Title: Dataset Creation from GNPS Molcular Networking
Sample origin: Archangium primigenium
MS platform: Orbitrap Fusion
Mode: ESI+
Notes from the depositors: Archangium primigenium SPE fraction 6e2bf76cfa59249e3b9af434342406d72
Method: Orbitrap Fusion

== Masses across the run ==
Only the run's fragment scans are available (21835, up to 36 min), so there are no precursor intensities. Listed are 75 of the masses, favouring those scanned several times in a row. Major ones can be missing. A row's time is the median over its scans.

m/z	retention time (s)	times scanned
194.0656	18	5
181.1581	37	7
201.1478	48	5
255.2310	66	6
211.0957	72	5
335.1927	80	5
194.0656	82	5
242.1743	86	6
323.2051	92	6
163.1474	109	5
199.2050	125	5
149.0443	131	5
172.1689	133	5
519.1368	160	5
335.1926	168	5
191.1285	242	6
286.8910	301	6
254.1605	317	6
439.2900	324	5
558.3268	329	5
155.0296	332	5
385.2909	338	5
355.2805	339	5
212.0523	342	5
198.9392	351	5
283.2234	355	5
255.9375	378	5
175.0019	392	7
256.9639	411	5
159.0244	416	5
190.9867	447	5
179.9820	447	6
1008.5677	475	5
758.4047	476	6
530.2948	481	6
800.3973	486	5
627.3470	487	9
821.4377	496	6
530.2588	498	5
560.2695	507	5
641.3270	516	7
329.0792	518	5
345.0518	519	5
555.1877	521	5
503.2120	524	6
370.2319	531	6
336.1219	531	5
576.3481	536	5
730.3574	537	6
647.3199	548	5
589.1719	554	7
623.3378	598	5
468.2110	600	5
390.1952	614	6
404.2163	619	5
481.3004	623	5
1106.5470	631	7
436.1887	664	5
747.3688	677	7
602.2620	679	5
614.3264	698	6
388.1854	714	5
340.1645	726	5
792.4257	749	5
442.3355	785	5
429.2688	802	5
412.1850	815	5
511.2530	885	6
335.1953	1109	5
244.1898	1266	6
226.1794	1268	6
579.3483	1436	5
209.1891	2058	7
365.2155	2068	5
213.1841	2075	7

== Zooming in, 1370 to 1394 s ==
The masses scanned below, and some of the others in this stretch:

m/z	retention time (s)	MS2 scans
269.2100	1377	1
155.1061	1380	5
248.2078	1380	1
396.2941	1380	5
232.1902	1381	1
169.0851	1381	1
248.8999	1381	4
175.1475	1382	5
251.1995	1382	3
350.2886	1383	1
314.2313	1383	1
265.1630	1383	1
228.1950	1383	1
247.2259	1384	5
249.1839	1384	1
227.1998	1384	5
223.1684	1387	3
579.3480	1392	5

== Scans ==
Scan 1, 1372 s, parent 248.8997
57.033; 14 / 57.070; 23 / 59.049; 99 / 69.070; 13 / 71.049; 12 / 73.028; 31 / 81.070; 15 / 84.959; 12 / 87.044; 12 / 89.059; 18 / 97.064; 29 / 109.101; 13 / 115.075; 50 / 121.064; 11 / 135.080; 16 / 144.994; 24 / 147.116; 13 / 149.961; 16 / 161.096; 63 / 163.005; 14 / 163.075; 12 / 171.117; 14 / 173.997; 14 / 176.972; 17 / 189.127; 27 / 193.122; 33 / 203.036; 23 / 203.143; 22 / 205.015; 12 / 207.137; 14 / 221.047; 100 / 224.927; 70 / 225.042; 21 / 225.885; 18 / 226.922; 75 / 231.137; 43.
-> Formula: undetermined. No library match.

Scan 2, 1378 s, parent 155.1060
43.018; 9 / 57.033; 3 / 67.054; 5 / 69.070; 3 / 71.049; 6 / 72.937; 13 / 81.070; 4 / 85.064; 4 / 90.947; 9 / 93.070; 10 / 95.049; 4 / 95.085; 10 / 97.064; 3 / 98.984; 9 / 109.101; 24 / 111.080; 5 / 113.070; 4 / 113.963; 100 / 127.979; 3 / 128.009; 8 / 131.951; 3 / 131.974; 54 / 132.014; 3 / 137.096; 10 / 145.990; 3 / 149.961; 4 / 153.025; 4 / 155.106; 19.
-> C9H15O2+; most likely C9H14O2 as [M+H]+. No structure assigned. Much of the strong signal is not assigned to this ion.

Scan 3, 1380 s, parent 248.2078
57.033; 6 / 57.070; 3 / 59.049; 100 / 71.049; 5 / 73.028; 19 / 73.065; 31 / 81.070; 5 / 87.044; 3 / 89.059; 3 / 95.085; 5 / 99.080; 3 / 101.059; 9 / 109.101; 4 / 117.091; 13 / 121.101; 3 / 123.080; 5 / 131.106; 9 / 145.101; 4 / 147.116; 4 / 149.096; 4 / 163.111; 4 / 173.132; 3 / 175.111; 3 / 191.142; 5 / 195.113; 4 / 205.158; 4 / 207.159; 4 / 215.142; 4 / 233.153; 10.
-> Fragments with one fitting formula: 81.070 C6H9+. Formula: undetermined. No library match.

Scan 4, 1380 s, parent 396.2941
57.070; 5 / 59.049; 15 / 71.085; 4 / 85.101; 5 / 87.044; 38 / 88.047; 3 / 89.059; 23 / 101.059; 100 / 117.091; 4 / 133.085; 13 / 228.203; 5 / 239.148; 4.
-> C19H42NO7+; most likely C19H38O7 as [M+NH4]+. No structure assigned.
Peak formulas, by exact mass:
  m/z 133.085 C6H13O3+
  m/z 101.059 C5H9O2+
  m/z 89.059 C4H9O2+
  m/z 87.044 C4H7O2+
  m/z 85.101 C6H13+
  m/z 71.085 C5H11+
  m/z 59.049 C3H7O+
  m/z 57.070 C4H9+

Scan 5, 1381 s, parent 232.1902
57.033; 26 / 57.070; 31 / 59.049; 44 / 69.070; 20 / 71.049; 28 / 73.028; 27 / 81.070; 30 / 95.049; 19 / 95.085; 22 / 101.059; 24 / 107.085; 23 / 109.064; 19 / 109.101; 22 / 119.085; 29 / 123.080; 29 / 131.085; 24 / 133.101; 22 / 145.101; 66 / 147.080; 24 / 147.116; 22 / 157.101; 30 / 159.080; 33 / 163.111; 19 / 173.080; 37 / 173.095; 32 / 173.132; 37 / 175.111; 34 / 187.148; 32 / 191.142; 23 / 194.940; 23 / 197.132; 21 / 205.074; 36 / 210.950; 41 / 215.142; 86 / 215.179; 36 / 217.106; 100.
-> Ion formula probably C12H26NO3+. Much of the strong signal is not assigned to this ion.

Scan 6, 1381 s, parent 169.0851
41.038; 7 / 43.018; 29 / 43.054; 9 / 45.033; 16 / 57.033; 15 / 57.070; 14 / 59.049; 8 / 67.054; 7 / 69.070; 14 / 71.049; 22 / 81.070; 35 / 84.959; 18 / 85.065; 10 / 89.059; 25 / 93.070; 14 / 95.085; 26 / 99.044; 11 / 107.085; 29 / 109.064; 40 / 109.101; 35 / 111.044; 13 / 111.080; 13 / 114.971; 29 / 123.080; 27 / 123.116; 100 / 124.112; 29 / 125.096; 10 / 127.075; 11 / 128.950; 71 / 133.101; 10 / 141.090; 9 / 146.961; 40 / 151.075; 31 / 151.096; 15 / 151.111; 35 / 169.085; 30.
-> C9H13O3+; most likely C9H12O3 as [M+H]+. No structure assigned.
Peak formulas, by exact mass:
  m/z 169.085 precursor
  m/z 151.075 C9H11O2+ (loss of H2O)
  m/z 141.090 C8H13O2+ (loss of CO)
  m/z 127.075 C7H11O2+ (loss of C2H2O)
  m/z 125.096 C8H13O+ (loss of CO2)
  m/z 123.080 C8H11O+ (loss of CH2O2)
  m/z 111.080 C7H11O+ (loss of C2H2O2)
  m/z 111.044 C6H7O2+ (loss of C3H6O)
  m/z 109.064 C7H9O+ (loss of C2H4O2)
  m/z 107.085 C8H11+ (loss of CH2O3)
  m/z 99.044 C5H7O2+ (loss of C4H6O)
  m/z 95.085 C7H11+ (loss of C2H2O3)
  m/z 93.070 C7H9+ (loss of C2H4O3)
  m/z 89.059 C4H9O2+ (loss of C5H4O)
  m/z 85.065 C5H9O+ (loss of C4H4O2)
  m/z 81.070 C6H9+ (loss of C3H4O3)
  m/z 71.049 C4H7O+ (loss of C5H6O2)
  m/z 69.070 C5H9+
  m/z 67.054 C5H7+
  m/z 59.049 C3H7O+
  m/z 57.070 C4H9+
  m/z 57.033 C3H5O+
  m/z 45.033 C2H5O+
  m/z 43.054 C3H7+
  m/z 43.018 C2H3O+
  m/z 41.038 C3H5+

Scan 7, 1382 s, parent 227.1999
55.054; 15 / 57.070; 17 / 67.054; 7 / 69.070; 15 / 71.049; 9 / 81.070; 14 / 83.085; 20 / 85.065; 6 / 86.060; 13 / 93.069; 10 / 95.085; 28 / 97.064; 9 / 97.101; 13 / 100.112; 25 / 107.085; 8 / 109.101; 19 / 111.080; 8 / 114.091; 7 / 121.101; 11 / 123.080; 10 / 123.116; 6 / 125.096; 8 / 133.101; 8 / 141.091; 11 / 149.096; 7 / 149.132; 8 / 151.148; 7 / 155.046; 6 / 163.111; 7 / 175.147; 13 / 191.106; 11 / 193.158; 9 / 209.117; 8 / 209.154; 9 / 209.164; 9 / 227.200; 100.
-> C14H27O2+; most likely C14H26O2 as [M+H]+. No structure assigned.
Peak formulas, by exact mass:
  m/z 227.200 precursor
  m/z 193.158 C13H21O+
  m/z 175.147 C13H19+
  m/z 151.148 C11H19+ (loss of C3H8O2)
  m/z 149.132 C11H17+
  m/z 141.091 C8H13O2+ (loss of C6H14)
  m/z 125.096 C8H13O+
  m/z 123.116 C9H15+
  m/z 123.080 C8H11O+
  m/z 121.101 C9H13+
  m/z 111.080 C7H11O+
  m/z 109.101 C8H13+
  m/z 107.085 C8H11+
  m/z 97.101 C7H13+
  m/z 97.064 C6H9O+
  m/z 95.085 C7H11+
  m/z 93.069 C7H9+
  m/z 85.065 C5H9O+
  m/z 83.085 C6H11+
  m/z 81.070 C6H9+
  m/z 71.049 C4H7O+
  m/z 69.070 C5H9+
  m/z 67.054 C5H7+
  m/z 57.070 C4H9+
  m/z 55.054 C4H7+

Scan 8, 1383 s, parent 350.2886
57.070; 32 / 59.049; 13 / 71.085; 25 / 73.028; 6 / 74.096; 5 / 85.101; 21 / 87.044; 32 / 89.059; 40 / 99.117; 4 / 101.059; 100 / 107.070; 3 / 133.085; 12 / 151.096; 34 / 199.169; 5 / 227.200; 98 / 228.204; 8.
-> C18H40NO5+; most likely C18H36O5 as [M+NH4]+. No structure assigned.
Possible structures for C18H36O5 [M+NH4]+ (probability):
  0.23 2-[2-(2-hydroxyethoxy)ethoxy]ethyl dodecanoate, CCCCCCCCCCCC(=O)OCCOCCOCCO
  0.77 none of these
Peak formulas, by exact mass:
  m/z 151.096 C6H15O4+
  m/z 101.059 C5H9O2+
  m/z 87.044 C4H7O2+
  m/z 85.101 C6H13+
  m/z 73.028 C3H5O2+
  m/z 71.085 C5H11+
  m/z 59.049 C3H7O+
  m/z 57.070 C4H9+

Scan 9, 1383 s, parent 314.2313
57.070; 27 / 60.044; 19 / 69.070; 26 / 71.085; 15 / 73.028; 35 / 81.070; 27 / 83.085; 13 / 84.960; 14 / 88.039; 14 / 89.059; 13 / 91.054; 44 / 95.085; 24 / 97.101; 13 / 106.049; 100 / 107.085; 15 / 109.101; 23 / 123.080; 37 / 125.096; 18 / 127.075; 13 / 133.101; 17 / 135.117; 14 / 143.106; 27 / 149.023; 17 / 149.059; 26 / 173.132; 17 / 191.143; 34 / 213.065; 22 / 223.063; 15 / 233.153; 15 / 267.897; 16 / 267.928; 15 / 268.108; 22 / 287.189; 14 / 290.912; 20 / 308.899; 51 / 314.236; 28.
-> The ion is C17H32NO4+.
Peak formulas, by exact mass:
  m/z 233.153 C15H21O2+
  m/z 149.059 C9H9O2+
  m/z 143.106 C8H15O2+
  m/z 135.117 C10H15+
  m/z 133.101 C10H13+
  m/z 127.075 C7H11O2+
  m/z 125.096 C8H13O+
  m/z 123.080 C8H11O+
  m/z 109.101 C8H13+
  m/z 107.085 C8H11+
  m/z 106.049 C3H8NO3+
  m/z 97.101 C7H13+
  m/z 95.085 C7H11+
  m/z 91.054 C7H7+
  m/z 88.039 C3H6NO2+
  m/z 83.085 C6H11+
  m/z 81.070 C6H9+
  m/z 73.028 C3H5O2+
  m/z 71.085 C5H11+
  m/z 69.070 C5H9+
  m/z 60.044 C2H6NO+
  m/z 57.070 C4H9+

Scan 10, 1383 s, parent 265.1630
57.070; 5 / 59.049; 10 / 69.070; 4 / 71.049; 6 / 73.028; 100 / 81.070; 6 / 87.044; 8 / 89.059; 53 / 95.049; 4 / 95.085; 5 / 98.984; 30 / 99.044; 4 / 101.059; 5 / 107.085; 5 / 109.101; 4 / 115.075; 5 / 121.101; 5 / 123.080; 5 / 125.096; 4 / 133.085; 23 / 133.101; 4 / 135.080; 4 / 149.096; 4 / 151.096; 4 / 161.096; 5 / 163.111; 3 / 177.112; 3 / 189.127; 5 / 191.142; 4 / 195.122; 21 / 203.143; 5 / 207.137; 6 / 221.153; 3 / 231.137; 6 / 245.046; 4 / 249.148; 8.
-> C12H25O6+; most likely C12H24O6 as [M+H]+. No structure assigned.
Peak formulas, by exact mass:
  m/z 195.122 C8H19O5+ (loss of C4H6O)
  m/z 161.096 C11H13O+
  m/z 151.096 C6H15O4+
  m/z 133.085 C6H13O3+
  m/z 125.096 C8H13O+
  m/z 123.080 C8H11O+
  m/z 121.101 C9H13+
  m/z 115.075 C6H11O2+
  m/z 109.101 C8H13+
  m/z 107.085 C8H11+
  m/z 101.059 C5H9O2+
  m/z 95.085 C7H11+
  m/z 95.049 C6H7O+
  m/z 89.059 C4H9O2+
  m/z 87.044 C4H7O2+
  m/z 81.070 C6H9+
  m/z 73.028 C3H5O2+
  m/z 71.049 C4H7O+
  m/z 69.070 C5H9+
  m/z 59.049 C3H7O+
  m/z 57.070 C4H9+

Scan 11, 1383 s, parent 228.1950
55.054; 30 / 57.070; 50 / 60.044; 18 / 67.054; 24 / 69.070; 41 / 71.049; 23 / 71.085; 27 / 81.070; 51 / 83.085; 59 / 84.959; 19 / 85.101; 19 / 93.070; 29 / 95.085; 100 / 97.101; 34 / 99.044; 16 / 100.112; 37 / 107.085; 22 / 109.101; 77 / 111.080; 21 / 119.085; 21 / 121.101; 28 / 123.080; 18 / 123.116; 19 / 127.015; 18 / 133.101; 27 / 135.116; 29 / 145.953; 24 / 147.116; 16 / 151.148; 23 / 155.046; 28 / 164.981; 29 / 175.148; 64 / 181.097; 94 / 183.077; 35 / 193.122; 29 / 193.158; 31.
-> The ion is C13H26NO2+.
Peak formulas, by exact mass:
  m/z 193.158 C13H21O+ (loss of H2O + NH3)
  m/z 175.148 C13H19+ (loss of 2 H2O + NH3)
  m/z 151.148 C11H19+ (loss of C2H7NO2)
  m/z 147.116 C11H15+
  m/z 135.116 C10H15+
  m/z 133.101 C10H13+
  m/z 123.116 C9H15+
  m/z 123.080 C8H11O+
  m/z 121.101 C9H13+
  m/z 119.085 C9H11+
  m/z 111.080 C7H11O+
  m/z 109.101 C8H13+
  m/z 107.085 C8H11+
  m/z 99.044 C5H7O2+
  m/z 97.101 C7H13+
  m/z 95.085 C7H11+
  m/z 93.070 C7H9+
  m/z 85.101 C6H13+
  m/z 83.085 C6H11+
  m/z 81.070 C6H9+
  m/z 71.085 C5H11+
  m/z 71.049 C4H7O+
  m/z 69.070 C5H9+
  m/z 67.054 C5H7+
  m/z 57.070 C4H9+
  m/z 55.054 C4H7+

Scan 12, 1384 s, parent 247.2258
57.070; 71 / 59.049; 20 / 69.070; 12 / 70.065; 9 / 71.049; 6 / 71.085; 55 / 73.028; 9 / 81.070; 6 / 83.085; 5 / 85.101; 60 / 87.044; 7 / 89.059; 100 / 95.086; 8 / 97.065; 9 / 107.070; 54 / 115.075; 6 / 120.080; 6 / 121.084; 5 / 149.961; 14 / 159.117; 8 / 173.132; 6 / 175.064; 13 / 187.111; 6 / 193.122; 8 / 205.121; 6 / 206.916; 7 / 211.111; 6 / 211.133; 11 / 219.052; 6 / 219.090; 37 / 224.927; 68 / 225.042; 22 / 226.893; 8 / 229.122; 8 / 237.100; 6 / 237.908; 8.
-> C14H31O3+; most likely C14H30O3 as [M+H]+. No structure assigned.
Possible structures for C14H30O3 [M+H]+ (probability):
  0.13 2-(2-decoxyethoxy)ethanol, CCCCCCCCCCOCCOCCO
  0.87 none of these
Peak formulas, by exact mass:
  m/z 115.075 C6H11O2+
  m/z 107.070 C4H11O3+
  m/z 97.065 C6H9O+
  m/z 95.086 C7H11+
  m/z 87.044 C4H7O2+
  m/z 85.101 C6H13+
  m/z 83.085 C6H11+
  m/z 81.070 C6H9+
  m/z 73.028 C3H5O2+
  m/z 71.085 C5H11+
  m/z 71.049 C4H7O+
  m/z 69.070 C5H9+
  m/z 59.049 C3H7O+
  m/z 57.070 C4H9+

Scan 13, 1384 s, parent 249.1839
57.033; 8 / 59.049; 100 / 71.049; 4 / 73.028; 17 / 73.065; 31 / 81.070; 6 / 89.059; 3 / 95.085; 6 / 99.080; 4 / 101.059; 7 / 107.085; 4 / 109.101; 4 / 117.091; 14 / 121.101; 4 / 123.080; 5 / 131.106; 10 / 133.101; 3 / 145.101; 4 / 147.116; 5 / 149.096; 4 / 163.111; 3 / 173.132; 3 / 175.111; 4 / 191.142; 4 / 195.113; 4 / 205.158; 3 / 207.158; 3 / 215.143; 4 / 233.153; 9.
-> The ion is C16H25O2+.
Peak formulas, by exact mass:
  m/z 233.153 C15H21O2+ (loss of CH4)
  m/z 191.142 C13H19O+ (loss of C3H6O)
  m/z 149.096 C10H13O+
  m/z 147.116 C11H15+
  m/z 145.101 C11H13+
  m/z 131.106 C7H15O2+
  m/z 123.080 C8H11O+
  m/z 117.091 C6H13O2+
  m/z 109.101 C8H13+
  m/z 101.059 C5H9O2+
  m/z 95.085 C7H11+
  m/z 81.070 C6H9+
  m/z 73.065 C4H9O+
  m/z 73.028 C3H5O2+
  m/z 71.049 C4H7O+
  m/z 59.049 C3H7O+
  m/z 57.033 C3H5O+

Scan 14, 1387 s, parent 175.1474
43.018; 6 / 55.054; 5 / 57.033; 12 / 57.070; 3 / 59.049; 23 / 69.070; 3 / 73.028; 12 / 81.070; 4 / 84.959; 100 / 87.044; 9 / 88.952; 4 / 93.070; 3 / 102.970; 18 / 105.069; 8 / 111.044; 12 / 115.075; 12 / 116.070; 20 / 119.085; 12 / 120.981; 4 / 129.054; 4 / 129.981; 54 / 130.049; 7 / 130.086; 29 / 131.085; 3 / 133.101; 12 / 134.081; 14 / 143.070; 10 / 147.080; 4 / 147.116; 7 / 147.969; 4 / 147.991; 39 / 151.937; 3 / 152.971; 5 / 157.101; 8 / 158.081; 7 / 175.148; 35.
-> The ion is C13H19+. Another ion of the same compound would help confirm this. Much of the strong signal is not assigned to this ion.

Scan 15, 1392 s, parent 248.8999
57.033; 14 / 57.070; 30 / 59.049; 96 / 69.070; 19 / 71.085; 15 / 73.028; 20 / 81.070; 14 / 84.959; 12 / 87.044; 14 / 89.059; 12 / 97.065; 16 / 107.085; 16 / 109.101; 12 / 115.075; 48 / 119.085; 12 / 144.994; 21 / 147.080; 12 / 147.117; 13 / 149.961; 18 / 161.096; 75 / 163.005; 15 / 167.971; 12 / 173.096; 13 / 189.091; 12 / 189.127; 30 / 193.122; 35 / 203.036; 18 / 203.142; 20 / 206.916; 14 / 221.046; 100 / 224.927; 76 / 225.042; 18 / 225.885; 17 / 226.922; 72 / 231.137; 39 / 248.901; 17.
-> Formula: undetermined. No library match.

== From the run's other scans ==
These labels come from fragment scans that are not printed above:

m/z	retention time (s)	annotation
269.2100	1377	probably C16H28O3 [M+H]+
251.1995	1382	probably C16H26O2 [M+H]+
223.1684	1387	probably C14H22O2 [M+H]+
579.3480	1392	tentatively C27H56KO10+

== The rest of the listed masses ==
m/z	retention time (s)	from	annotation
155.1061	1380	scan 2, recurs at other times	probably C9H14O2 [M+H]+ (the spectrum may be mixed) (perhaps background, or a peak's tail)
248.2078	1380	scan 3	not assigned
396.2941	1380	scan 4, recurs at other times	probably C19H38O7 [M+NH4]+ (perhaps background, or a peak's tail)
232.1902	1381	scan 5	tentatively C12H26NO3+ (the spectrum may be mixed)
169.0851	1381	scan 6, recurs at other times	probably C9H12O3 [M+H]+ (perhaps background, or a peak's tail)
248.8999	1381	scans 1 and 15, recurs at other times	not assigned (perhaps background, or a peak's tail)
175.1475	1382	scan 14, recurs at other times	probably C13H19+ (the spectrum may be mixed) (perhaps background, or a peak's tail)
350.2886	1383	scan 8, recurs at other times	probably C18H36O5 [M+NH4]+ (perhaps background, or a peak's tail)
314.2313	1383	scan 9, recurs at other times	C17H32NO4+ (perhaps background, or a peak's tail)
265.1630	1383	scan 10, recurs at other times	probably C12H24O6 [M+H]+ (perhaps background, or a peak's tail)
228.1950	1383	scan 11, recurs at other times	C13H26NO2+ (perhaps background, or a peak's tail)
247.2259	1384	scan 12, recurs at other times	probably C14H30O3 [M+H]+ (perhaps background, or a peak's tail)
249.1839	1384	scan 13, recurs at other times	C16H25O2+ (perhaps background, or a peak's tail)
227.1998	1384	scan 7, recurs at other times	probably C14H26O2 [M+H]+ (perhaps background, or a peak's tail)